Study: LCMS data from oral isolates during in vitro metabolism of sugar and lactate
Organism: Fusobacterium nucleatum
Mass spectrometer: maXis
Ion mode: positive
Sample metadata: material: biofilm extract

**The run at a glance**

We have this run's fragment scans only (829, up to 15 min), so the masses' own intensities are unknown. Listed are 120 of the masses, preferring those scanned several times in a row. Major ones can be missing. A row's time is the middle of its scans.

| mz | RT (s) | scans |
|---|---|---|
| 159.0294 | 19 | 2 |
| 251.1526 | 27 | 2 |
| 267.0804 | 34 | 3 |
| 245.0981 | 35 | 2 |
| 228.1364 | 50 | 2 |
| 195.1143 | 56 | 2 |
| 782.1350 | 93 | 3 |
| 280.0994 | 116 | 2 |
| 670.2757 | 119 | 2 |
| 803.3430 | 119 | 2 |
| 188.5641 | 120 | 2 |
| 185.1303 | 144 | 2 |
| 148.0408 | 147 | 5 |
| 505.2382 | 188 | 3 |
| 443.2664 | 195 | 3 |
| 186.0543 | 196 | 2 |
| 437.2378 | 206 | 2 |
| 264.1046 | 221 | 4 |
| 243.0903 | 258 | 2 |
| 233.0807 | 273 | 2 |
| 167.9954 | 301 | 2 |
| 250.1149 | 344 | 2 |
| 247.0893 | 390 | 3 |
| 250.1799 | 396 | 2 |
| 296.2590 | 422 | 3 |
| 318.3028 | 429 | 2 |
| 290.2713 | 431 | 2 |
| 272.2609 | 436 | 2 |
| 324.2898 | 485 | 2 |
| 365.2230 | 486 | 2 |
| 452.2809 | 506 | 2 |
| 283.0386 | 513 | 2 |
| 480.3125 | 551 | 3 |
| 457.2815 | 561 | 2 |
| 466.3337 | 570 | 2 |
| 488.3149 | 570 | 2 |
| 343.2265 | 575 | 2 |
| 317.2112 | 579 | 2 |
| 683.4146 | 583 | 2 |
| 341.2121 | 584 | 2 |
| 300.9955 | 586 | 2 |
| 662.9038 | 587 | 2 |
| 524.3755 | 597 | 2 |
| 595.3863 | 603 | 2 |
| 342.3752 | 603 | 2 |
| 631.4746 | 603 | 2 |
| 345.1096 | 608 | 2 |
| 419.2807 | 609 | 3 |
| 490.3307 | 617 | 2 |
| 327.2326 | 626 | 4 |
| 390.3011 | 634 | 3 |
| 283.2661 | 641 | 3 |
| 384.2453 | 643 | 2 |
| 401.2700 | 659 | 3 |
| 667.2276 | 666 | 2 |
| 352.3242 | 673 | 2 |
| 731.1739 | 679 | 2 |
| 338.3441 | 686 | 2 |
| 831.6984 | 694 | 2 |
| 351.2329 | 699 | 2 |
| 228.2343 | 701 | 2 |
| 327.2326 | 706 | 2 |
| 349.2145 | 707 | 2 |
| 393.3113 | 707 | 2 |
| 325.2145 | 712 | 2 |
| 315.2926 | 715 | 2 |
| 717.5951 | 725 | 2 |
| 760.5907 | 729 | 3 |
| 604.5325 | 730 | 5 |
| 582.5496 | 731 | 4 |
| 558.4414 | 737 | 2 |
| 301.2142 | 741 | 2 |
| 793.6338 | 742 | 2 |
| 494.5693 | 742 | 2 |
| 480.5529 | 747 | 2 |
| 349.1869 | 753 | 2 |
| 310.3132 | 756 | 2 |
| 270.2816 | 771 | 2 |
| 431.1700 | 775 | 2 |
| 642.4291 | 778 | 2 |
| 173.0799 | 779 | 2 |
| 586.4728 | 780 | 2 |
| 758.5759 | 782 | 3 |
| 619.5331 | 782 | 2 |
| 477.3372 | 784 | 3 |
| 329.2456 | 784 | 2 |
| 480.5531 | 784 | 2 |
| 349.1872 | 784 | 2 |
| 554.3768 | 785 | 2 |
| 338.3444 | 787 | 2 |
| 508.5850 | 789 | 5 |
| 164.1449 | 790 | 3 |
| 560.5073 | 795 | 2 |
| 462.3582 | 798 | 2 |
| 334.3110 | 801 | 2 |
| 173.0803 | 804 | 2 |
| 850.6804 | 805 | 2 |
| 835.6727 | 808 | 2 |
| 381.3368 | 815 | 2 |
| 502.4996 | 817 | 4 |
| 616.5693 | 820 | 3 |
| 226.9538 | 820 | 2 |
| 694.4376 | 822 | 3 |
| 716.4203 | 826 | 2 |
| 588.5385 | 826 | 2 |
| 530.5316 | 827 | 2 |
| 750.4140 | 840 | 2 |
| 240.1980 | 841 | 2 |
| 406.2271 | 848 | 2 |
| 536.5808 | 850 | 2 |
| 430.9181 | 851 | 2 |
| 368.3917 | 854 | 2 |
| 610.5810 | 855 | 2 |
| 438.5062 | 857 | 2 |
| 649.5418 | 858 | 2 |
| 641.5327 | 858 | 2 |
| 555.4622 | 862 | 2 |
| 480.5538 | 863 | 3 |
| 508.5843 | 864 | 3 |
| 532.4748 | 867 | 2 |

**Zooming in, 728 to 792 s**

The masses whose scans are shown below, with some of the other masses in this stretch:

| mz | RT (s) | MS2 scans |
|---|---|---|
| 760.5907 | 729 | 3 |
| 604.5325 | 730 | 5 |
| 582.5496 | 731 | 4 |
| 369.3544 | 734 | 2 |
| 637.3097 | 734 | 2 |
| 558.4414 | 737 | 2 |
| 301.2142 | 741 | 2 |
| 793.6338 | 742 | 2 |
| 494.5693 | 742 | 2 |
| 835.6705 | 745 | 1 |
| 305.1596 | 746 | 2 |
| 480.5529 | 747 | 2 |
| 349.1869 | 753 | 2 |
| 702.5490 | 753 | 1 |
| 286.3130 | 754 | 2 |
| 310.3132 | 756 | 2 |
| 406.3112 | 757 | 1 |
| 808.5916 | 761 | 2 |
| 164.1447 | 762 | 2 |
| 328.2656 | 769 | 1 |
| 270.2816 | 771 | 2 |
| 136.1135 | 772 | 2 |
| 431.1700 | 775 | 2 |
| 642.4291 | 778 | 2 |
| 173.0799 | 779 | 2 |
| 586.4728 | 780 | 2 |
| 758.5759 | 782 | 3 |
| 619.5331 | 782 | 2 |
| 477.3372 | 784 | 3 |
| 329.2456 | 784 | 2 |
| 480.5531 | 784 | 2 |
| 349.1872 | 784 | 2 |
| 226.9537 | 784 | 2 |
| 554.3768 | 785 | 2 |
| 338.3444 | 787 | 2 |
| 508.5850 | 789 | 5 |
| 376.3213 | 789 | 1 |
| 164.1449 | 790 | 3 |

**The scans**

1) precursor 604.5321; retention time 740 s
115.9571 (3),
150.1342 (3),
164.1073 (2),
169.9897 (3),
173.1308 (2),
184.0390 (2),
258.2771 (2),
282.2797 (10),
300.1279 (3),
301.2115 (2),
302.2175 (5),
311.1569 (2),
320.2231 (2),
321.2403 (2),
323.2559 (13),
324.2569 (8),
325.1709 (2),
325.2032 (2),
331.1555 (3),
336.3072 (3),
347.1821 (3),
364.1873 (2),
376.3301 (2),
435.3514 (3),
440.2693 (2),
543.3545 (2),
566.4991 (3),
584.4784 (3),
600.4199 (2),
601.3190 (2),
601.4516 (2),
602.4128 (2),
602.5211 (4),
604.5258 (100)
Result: Ion formula probably C36H71NNaO4+. This ion alone may not settle the call.

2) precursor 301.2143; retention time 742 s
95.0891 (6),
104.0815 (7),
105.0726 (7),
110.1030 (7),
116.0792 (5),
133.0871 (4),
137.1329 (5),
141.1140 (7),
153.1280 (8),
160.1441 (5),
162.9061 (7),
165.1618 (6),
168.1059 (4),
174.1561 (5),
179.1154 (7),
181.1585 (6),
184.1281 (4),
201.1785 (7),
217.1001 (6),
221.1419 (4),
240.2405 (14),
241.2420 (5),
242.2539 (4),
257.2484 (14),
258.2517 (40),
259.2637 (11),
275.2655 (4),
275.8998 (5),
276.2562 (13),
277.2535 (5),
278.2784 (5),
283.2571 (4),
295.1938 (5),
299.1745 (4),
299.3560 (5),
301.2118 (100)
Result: Fragments with one fitting formula: 137.1329 C10H17+.

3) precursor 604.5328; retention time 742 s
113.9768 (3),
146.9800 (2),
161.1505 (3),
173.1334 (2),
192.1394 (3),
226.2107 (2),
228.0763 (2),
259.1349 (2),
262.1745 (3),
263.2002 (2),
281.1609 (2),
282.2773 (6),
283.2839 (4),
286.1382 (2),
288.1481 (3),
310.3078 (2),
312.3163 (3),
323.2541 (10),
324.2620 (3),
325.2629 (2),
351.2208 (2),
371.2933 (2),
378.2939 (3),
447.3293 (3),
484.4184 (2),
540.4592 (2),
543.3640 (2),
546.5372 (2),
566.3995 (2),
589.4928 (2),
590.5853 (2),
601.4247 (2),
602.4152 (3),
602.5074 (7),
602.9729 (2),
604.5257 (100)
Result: Ion formula probably C36H71NNaO4+. This ion alone may not settle the call.

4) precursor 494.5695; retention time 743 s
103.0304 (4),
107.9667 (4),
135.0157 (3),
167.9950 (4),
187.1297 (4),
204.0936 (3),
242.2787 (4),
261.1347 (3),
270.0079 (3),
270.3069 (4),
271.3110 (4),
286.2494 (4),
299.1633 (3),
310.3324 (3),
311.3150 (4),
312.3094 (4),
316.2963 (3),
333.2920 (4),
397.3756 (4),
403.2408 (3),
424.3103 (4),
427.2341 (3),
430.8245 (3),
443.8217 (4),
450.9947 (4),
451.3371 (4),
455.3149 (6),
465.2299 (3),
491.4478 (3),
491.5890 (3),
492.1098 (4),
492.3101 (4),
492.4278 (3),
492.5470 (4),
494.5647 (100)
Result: Ion formula probably C34H72N+. This scan alone may not settle the call.

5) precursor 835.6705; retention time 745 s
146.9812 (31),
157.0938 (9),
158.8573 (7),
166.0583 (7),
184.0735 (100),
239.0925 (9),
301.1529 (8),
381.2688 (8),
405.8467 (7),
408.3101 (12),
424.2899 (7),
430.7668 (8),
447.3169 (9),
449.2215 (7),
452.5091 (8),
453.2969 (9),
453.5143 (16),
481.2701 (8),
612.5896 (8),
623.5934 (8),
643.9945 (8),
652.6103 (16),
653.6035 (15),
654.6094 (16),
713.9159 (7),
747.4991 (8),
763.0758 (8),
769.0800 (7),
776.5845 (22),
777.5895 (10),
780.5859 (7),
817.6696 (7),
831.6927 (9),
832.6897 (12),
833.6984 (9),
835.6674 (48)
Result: Composition C47H93N2NaO6P+; not identified further. (p = 0.94). Likely class: Sphingolipids. This ion alone may not settle the call.
Fragment ions: 157.0938 = C5H14N2NaO2+; 453.5143 = C30H65N2+; 481.2701 = C24H43NaO6P+; 776.5845 = C44H84NNaO6P+ (C3H9N lost); 835.6674 = C47H93N2NaO6P+ (precursor)

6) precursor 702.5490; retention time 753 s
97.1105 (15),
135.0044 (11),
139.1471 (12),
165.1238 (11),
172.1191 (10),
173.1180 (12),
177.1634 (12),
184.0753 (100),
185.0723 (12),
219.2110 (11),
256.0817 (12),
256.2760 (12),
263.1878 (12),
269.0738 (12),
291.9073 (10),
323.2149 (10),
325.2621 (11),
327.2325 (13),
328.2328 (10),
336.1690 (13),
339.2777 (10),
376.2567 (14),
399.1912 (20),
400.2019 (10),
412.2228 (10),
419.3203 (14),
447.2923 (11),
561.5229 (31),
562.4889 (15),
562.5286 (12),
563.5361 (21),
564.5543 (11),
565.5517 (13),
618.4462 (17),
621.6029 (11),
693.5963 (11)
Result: Ion formula probably C39H77NO7P+. (p = 0.87). Likely class: Glycerophospholipids. This scan alone may not settle the call.
Fragment ions: 139.1471 = C10H19+; 173.1180 = C9H17O3+; 177.1634 = C13H21+; 184.0753 = C12H10NO+; 219.2110 = C16H27+; 376.2567 = C19H39NO4P+; 561.5229 = C37H69O3+ (C2H8NO4P lost); 562.4889 = C32H69NO4P+ (C7H8O3 lost); 618.4462 = C33H65NO7P+ (C6H12 lost)

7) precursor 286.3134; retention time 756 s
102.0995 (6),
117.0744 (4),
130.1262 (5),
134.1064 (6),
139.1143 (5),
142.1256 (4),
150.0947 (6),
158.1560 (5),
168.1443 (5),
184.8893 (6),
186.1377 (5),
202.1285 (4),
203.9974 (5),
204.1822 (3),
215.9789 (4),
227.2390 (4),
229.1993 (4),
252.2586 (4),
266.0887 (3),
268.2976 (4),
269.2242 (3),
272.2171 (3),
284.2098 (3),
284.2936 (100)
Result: Ion formula probably C18H40NO+. This scan alone may not settle the call.

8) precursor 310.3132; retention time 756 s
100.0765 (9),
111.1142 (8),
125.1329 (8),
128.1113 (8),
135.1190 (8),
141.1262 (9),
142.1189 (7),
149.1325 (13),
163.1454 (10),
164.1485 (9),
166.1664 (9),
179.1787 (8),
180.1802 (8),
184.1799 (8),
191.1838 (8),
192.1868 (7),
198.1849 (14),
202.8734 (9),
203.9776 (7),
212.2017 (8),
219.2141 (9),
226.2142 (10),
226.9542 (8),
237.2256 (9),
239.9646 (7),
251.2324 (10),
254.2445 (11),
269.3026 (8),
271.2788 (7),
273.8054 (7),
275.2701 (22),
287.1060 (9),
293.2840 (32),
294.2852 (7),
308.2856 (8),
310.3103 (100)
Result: Ion formula probably C20H40NO+.

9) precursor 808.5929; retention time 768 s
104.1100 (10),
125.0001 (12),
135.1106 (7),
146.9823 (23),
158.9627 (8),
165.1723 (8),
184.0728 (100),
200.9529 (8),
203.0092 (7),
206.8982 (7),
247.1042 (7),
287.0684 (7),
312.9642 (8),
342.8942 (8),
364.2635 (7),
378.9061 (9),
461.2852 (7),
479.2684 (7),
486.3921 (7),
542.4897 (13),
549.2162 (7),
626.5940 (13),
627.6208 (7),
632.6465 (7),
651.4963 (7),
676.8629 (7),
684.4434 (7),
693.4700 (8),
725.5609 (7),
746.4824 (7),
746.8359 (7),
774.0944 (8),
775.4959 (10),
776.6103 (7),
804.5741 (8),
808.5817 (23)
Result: Likely the lipid PC 38:5 (C46H82NO8P, [M+H]+). (p = 0.75).
Fragment ions: 125.0001 = C2H6O4P+; 146.9823 = C4H4O4P+; 184.0728 = C5H15NO4P+; 203.0092 = C7H8O5P+; 486.3921 = C31H52NO3+; 651.4963 = C35H72O8P+ (C11H11N lost); 808.5817 = C46H83NO8P+ (precursor)

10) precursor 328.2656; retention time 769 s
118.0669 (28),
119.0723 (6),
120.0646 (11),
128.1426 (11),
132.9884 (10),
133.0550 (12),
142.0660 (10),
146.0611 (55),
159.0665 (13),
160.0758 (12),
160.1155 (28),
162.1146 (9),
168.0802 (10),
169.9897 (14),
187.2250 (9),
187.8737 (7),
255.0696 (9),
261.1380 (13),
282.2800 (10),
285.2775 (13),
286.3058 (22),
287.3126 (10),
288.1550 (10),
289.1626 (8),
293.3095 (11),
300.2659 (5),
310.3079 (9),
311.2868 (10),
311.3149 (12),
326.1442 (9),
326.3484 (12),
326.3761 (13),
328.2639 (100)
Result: Fragments with one fitting formula: 128.1426 C8H18N+, 120.0646 C4H10NO3+.

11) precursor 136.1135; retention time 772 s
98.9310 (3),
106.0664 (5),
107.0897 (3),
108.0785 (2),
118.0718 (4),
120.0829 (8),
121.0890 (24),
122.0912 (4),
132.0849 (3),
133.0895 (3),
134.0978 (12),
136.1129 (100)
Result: Composition C9H14N+; not identified further. This scan alone may not settle the call.

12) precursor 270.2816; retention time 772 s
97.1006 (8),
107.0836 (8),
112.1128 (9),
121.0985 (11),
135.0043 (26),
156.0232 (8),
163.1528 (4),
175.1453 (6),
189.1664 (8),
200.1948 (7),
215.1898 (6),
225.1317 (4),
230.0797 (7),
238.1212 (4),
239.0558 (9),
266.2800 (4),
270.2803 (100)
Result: Fragments with one fitting formula: 112.1128 C7H14N+, 97.1006 C7H13+.

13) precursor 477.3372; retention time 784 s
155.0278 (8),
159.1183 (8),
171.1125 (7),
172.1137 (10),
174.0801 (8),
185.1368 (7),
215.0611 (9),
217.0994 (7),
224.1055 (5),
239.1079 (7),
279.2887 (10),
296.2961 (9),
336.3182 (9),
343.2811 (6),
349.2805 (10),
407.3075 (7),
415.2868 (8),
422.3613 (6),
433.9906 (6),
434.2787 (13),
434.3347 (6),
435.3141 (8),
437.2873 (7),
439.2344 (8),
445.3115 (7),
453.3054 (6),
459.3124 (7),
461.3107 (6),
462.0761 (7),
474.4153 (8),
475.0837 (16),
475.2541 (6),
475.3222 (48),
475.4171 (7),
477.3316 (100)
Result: Precursor loses CH4O to 445.3115, C2H8NO4P to 336.3182.

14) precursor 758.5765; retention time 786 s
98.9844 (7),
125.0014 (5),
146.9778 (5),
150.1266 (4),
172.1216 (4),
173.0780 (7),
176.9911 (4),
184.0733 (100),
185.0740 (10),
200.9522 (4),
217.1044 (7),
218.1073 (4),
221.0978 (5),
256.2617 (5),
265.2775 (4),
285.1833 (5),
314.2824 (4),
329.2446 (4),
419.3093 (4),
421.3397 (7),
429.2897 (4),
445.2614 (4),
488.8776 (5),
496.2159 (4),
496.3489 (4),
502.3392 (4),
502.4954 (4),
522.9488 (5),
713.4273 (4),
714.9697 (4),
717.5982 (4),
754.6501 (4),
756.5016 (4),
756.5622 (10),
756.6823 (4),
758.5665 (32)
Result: Likely the lipid PC 34:2 (C42H80NO8P, [M+H]+). (p = 0.75).
Fragment ions: 98.9844 = H4O4P+; 217.1044 = C10H17O5+; 221.0978 = C16H13O+; 256.2617 = C16H34NO+; 314.2824 = C22H36N+

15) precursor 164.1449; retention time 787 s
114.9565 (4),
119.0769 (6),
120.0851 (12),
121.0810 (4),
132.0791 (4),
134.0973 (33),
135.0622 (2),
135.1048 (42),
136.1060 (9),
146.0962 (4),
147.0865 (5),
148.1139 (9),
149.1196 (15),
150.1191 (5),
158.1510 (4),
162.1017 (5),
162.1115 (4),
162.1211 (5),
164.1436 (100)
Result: Ion C11H18N+, likely [M+H]+ of C11H17N; structure open. This scan alone may not settle the call. (p = 0.91).
Fragment ions: 134.0973 = C9H12N+ (C2H6 lost); 164.1436 = C11H18N+ (precursor)

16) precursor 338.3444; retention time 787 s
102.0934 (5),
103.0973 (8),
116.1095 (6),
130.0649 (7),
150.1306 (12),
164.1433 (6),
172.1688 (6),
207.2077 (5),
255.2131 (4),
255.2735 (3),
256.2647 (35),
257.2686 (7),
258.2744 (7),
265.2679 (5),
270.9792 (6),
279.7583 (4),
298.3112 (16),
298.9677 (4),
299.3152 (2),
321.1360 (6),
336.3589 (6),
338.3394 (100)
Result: Ion formula probably C22H44NO+.

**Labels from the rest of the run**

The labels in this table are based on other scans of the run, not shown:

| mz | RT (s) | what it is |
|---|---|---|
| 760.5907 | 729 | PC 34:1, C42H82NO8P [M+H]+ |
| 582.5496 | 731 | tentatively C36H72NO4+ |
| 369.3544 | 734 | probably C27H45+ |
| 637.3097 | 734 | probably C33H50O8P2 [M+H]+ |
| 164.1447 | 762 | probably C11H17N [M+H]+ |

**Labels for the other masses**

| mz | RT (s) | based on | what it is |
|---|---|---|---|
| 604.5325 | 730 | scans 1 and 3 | tentatively C36H71NNaO4+ |
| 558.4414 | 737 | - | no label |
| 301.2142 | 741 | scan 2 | no label |
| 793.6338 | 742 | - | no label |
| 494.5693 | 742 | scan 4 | tentatively C34H72N+ |
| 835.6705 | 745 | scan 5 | probably C47H93N2NaO6P+ |
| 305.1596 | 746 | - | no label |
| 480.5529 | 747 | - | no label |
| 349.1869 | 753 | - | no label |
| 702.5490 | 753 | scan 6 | tentatively C39H77NO7P+ |
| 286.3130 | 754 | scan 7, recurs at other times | tentatively C18H40NO+ (perhaps background, or a peak's tail) |
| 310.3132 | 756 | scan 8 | tentatively C20H40NO+ |
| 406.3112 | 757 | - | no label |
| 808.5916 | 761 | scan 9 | likely PC 38:5, C46H82NO8P [M+H]+ |
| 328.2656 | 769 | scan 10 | no label |
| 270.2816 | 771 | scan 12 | no label |
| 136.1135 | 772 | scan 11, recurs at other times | probably C9H14N+ (perhaps background, or a peak's tail) |
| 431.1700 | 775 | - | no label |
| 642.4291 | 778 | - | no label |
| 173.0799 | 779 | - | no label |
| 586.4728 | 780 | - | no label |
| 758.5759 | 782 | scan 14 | likely PC 34:2, C42H80NO8P [M+H]+ |
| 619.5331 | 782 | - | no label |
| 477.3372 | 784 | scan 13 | no label |
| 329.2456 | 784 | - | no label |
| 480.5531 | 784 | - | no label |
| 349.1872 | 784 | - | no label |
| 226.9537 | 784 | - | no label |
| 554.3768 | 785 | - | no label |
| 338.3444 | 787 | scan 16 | tentatively C22H44NO+ |
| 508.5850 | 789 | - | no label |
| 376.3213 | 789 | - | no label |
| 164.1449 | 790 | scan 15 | probably C11H17N [M+H]+ |